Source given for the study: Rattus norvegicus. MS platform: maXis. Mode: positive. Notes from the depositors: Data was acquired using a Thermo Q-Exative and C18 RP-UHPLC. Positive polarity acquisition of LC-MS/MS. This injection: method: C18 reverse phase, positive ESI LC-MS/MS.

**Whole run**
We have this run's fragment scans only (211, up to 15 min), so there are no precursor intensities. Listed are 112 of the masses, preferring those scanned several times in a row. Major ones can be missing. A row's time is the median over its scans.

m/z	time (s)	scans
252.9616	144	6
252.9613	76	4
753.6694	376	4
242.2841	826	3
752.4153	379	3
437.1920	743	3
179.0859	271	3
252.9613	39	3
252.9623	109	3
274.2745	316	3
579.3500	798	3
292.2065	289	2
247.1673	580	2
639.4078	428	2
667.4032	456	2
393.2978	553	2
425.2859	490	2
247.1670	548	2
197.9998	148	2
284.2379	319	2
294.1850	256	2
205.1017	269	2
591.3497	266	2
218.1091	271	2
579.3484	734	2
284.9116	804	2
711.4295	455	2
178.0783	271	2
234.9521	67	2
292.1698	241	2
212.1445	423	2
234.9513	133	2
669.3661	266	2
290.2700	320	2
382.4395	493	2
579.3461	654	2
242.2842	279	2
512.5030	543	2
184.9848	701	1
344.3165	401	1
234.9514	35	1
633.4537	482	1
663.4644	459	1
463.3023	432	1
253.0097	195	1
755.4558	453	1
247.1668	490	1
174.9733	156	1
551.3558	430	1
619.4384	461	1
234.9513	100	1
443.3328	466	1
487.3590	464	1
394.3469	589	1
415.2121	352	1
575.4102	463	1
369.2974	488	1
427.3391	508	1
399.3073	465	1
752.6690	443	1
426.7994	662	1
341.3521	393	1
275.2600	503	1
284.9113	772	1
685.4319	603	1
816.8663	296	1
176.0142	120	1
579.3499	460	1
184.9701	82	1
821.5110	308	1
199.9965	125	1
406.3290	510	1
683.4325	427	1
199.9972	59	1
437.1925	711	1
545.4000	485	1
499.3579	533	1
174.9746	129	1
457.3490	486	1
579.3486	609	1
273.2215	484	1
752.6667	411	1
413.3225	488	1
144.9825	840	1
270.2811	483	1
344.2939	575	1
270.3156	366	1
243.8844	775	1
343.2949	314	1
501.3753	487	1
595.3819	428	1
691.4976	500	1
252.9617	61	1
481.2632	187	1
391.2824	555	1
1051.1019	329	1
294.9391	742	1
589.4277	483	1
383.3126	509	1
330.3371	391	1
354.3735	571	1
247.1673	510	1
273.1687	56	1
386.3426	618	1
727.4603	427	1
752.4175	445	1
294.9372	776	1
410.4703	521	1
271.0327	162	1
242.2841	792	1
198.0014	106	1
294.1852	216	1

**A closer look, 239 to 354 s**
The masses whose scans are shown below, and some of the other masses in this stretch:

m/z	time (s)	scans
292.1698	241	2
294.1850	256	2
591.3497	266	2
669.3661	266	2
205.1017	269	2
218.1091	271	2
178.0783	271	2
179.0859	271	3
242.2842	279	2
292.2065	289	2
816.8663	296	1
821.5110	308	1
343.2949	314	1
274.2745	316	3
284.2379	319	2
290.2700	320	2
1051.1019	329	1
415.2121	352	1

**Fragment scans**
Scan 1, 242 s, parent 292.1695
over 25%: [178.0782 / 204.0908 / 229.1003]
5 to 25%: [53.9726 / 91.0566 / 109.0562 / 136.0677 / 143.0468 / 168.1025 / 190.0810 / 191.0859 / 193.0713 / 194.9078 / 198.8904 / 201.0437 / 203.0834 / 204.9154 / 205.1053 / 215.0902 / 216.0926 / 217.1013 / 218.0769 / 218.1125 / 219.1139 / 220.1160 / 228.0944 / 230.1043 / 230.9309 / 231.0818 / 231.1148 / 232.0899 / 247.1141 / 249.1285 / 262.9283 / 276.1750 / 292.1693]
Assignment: Tentative composition C20H22NO+. A better scan would help confirm this.

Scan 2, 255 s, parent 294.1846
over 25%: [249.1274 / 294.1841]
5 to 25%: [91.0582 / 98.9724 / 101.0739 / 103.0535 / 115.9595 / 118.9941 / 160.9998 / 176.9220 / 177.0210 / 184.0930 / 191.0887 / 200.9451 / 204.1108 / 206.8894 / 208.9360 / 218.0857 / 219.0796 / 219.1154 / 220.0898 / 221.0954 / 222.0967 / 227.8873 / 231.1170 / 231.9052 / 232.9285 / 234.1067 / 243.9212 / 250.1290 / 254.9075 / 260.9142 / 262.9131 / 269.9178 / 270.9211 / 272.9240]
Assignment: The ion is C20H24NO+. A better scan would help confirm this.

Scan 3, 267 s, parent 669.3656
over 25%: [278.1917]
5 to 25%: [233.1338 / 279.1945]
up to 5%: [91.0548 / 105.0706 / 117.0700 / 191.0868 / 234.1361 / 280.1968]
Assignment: The ion is C42H50N2NaO4+. Estimated probability 0.91.
Peak formulas, by exact mass: 233.1338: C18H17+ | 278.1917: C20H24N+
Chance of each structure for C21H25NO2 [2M+Na]+: CN(C)CCCC1(OC=O)c2ccccc2CCc2ccccc21 (in silico): 0.15 | none of these: 0.85

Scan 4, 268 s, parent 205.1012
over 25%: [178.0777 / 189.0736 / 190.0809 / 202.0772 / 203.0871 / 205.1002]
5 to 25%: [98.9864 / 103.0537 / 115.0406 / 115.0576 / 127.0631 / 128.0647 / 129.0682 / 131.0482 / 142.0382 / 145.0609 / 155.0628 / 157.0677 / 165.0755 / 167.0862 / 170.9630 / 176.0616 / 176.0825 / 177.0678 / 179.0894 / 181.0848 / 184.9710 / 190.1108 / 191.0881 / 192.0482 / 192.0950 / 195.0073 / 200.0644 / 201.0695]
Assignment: Tentative composition C16H13+. A better scan would help confirm this.

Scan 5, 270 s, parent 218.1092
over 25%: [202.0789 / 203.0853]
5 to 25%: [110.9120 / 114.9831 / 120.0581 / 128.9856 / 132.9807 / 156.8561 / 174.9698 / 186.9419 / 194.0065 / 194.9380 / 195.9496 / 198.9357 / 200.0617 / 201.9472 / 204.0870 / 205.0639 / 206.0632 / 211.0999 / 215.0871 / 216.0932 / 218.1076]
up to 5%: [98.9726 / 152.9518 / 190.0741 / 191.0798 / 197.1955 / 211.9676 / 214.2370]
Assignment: Reads as metal adduct ion. Estimated probability 0.51.

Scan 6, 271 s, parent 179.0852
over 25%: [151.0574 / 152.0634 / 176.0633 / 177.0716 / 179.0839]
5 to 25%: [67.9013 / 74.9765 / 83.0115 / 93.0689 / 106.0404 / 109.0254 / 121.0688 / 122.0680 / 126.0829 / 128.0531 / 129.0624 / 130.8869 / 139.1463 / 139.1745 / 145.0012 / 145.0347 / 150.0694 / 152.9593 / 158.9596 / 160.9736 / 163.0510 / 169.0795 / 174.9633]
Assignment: The ion is C14H11+. A better scan would help confirm this.

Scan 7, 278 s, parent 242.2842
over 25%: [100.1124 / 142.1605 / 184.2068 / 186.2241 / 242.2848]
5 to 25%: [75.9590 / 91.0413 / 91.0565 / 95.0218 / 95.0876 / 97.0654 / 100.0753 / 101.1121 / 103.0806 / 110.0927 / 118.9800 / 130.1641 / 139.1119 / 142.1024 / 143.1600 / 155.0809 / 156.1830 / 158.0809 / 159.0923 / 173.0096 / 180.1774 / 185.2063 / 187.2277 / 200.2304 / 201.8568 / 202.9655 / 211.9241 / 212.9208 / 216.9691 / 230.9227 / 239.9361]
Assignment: The ion is C16H36N+.

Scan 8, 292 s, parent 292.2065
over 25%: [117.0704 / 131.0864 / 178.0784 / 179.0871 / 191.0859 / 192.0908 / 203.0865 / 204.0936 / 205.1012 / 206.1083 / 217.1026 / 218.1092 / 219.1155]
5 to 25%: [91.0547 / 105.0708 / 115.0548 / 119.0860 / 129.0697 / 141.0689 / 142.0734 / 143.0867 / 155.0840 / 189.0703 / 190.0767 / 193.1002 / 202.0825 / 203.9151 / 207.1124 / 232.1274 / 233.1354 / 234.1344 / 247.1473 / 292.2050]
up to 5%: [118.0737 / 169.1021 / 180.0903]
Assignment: The ion is C21H26N+. Estimated probability 1.00.
Peak formulas, by exact mass: 91.0547: C7H7+ | 105.0708: C8H9+ (loss of C13H17N) | 115.0548: C9H7+ (loss of C12H19N) | 117.0704: C9H9+ (loss of C12H17N) | 119.0860: C9H11+ (loss of C12H15N) | 129.0697: C10H9+ (loss of C11H17N) | 131.0864: C10H11+ (loss of C11H15N) | 143.0867: C11H11+ (loss of C10H15N) | 169.1021: C13H13+ (loss of C8H13N) | 178.0784: C14H10+• | 191.0859: C15H11+ (loss of C6H15N) | 204.0936: C16H12+• | 205.1012: C16H13+ (loss of C5H13N) | 218.1092: C17H14+• | 292.2050: C21H26N+ (precursor)

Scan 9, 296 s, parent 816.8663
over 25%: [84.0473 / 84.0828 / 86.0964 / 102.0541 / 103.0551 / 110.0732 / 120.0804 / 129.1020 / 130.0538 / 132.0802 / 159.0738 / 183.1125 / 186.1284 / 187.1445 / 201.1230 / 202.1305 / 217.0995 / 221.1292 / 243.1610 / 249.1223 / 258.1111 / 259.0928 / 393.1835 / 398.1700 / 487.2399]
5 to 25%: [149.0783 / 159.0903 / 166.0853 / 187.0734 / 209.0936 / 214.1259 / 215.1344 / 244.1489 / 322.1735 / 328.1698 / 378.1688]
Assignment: Small ions: 132.0802 C9H10N+, 120.0804 C8H10N+, 103.0551 C8H7+, 86.0964 C5H12N+. Commonly read as 120.0804 (phenylalanine immonium), 86.0964 (leucine or isoleucine immonium), though other structures fit. Formula: undetermined. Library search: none.

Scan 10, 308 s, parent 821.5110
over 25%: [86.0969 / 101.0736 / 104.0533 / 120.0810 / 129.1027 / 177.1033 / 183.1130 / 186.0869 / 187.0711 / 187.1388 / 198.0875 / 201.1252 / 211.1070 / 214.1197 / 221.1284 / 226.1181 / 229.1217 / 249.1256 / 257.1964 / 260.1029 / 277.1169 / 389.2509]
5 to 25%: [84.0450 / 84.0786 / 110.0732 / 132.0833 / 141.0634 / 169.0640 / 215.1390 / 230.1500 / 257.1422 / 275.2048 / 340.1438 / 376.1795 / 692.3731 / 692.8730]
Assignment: Small ions: 129.1027 C6H13N2O+, 120.0810 C8H10N+, 86.0969 C5H12N+, 84.0450 C4H6NO+. Commonly read as 120.0810 (phenylalanine immonium), 86.0969 (leucine or isoleucine immonium), 84.0450 (glutamate or glutamine fragment), though other structures fit. Formula: undetermined. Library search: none.

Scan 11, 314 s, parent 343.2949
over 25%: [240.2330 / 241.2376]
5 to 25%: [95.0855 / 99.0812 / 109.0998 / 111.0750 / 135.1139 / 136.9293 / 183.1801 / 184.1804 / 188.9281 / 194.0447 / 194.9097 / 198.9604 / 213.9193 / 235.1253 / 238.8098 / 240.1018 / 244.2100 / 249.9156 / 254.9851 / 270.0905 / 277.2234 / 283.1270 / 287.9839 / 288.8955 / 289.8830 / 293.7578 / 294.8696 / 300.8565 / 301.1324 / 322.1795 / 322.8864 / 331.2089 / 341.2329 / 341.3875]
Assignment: Tentative composition C19H39N2O3+.

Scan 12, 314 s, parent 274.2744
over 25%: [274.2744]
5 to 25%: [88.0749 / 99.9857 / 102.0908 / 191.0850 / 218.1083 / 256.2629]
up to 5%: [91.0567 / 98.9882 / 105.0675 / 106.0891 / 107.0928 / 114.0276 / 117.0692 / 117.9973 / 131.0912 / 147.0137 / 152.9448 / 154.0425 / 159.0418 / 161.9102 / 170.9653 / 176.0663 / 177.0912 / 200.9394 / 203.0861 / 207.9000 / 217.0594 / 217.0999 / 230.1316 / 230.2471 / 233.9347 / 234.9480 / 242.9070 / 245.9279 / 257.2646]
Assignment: The ion is C16H36NO2+.

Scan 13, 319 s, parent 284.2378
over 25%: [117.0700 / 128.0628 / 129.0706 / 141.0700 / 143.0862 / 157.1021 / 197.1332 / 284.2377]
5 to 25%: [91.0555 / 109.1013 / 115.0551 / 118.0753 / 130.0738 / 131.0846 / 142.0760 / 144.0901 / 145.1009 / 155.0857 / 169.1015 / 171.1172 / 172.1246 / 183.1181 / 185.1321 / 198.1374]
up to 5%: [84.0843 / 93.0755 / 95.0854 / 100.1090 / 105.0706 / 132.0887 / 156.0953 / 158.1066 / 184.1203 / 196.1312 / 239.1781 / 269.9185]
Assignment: The ion is C20H30N+. Estimated probability 1.00.
Peak formulas, by exact mass: 95.0854: C7H11+ (loss of C13H19N) | 109.1013: C8H13+ (loss of C12H17N) | 115.0551: C9H7+ (loss of C11H23N) | 117.0700: C9H9+ (loss of C11H21N) | 128.0628: C10H8+• | 129.0706: C10H9+ (loss of C10H21N) | 141.0700: C11H9+ (loss of C9H21N) | 143.0862: C11H11+ (loss of C9H19N) | 145.1009: C11H13+ (loss of C9H17N) | 155.0857: C12H11+ (loss of C8H19N) | 157.1021: C12H13+ (loss of C8H17N) | 169.1015: C13H13+ (loss of C7H17N) | 171.1172: C13H15+ (loss of C7H15N) | 183.1181: C14H15+ (loss of C6H15N) | 185.1321: C14H17+ (loss of C6H13N) | 197.1332: C15H17+ (loss of C5H13N) | 284.2377: C20H30N+ (precursor)

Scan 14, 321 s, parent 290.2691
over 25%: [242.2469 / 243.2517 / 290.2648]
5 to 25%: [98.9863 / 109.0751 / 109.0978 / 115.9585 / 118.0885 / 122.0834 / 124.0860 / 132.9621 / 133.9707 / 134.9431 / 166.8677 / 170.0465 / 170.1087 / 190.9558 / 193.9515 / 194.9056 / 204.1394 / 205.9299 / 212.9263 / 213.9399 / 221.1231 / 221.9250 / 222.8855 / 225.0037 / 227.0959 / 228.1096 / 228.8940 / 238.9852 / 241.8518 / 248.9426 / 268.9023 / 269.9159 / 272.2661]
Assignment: Tentative composition C16H36NO3+. A better scan would help confirm this. Some main peaks are unassigned, so the spectrum may be mixed.

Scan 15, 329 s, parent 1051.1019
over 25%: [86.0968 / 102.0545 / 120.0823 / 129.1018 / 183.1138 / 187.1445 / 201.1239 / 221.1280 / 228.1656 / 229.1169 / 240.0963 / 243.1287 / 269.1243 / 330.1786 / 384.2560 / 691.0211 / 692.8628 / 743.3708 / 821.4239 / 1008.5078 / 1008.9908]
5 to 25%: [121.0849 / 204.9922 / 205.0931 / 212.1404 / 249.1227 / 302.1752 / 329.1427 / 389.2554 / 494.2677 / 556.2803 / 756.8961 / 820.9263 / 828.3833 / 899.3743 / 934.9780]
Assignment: Small ions: 102.0545 C4H8NO2+, 86.0968 C5H12N+. Commonly read as 86.0968 (leucine or isoleucine immonium), though other structures fit. Formula: undetermined. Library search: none.

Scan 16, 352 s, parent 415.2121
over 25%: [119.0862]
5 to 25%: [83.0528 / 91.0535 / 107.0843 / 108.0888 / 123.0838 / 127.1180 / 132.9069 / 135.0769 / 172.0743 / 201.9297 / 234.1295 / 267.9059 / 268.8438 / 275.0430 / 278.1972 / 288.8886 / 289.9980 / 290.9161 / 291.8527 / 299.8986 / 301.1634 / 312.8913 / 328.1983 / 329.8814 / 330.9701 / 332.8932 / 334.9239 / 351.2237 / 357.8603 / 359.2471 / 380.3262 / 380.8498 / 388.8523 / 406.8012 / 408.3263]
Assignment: Tentative composition C24H31O6+. Some main peaks are unassigned, so the spectrum may be mixed.

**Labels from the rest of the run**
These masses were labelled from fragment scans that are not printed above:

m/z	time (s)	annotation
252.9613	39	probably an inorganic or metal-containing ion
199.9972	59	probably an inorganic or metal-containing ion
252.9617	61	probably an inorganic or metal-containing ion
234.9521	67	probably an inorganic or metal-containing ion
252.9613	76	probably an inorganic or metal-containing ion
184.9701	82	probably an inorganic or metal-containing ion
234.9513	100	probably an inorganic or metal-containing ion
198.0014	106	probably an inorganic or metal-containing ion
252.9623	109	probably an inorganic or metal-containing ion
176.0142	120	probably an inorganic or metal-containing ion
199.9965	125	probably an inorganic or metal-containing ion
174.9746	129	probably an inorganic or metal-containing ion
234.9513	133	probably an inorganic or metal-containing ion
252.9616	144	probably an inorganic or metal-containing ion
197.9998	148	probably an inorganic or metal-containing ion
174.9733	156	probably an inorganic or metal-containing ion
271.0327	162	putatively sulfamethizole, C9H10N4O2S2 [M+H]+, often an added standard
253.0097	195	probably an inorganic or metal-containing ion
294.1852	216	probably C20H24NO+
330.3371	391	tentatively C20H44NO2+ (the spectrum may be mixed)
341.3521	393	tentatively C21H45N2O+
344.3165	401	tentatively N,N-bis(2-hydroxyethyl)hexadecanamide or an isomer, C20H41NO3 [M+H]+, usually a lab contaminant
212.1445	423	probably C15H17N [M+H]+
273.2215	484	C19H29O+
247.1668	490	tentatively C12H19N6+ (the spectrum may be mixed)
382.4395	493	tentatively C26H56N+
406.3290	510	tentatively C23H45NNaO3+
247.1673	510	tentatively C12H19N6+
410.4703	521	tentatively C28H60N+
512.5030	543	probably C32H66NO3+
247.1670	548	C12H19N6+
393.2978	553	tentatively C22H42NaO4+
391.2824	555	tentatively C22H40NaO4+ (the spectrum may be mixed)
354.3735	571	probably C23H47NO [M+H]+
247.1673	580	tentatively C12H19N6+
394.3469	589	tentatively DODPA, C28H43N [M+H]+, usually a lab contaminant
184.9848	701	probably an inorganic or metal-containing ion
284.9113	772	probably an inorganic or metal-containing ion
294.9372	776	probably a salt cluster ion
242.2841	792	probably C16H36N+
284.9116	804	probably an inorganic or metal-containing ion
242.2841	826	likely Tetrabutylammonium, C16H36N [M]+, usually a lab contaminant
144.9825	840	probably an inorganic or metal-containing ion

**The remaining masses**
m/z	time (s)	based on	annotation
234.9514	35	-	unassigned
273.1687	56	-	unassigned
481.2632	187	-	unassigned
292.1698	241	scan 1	tentatively C20H22NO+
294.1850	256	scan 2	probably C20H24NO+
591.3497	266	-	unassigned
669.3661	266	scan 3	C42H50N2NaO4+
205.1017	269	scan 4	tentatively C16H13+
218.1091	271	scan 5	probably a metal adduct ion
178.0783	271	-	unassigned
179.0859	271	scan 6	probably C14H11+
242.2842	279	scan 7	probably C16H36N+
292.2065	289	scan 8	C21H26N+
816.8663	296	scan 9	unassigned
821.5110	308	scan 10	unassigned
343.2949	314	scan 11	tentatively C19H39N2O3+
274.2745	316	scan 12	probably C16H36NO2+
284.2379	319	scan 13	C20H30N+
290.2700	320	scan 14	tentatively C16H36NO3+ (the spectrum may be mixed)
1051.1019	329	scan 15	unassigned
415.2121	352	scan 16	tentatively C24H31O6+ (the spectrum may be mixed)
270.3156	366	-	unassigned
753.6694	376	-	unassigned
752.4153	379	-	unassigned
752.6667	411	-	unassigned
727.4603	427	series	probably an ethoxylated polymer, one of a series 44.026 Da apart in neutral mass
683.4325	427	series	probably an ethoxylated polymer, one of a series 44.026 Da apart in neutral mass
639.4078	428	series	probably an ethoxylated polymer, one of a series 44.026 Da apart in neutral mass
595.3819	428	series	probably an ethoxylated polymer, one of a series 44.026 Da apart in neutral mass
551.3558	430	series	probably an ethoxylated polymer, one of a series 44.026 Da apart in neutral mass
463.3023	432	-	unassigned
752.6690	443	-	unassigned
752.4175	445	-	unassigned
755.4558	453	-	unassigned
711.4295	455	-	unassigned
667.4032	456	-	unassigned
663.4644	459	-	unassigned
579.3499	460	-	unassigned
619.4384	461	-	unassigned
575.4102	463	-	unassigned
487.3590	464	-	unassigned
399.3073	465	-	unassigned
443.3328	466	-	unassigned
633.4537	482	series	probably an ethoxylated polymer, one of a series 44.026 Da apart in neutral mass
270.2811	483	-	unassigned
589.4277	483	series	probably an ethoxylated polymer, one of a series 44.026 Da apart in neutral mass
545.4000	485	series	probably an ethoxylated polymer, one of a series 44.026 Da apart in neutral mass
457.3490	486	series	probably an ethoxylated polymer, one of a series 44.026 Da apart in neutral mass
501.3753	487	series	probably an ethoxylated polymer, one of a series 44.026 Da apart in neutral mass
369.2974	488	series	probably an ethoxylated polymer, one of a series 44.026 Da apart in neutral mass
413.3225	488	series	probably an ethoxylated polymer, one of a series 44.026 Da apart in neutral mass
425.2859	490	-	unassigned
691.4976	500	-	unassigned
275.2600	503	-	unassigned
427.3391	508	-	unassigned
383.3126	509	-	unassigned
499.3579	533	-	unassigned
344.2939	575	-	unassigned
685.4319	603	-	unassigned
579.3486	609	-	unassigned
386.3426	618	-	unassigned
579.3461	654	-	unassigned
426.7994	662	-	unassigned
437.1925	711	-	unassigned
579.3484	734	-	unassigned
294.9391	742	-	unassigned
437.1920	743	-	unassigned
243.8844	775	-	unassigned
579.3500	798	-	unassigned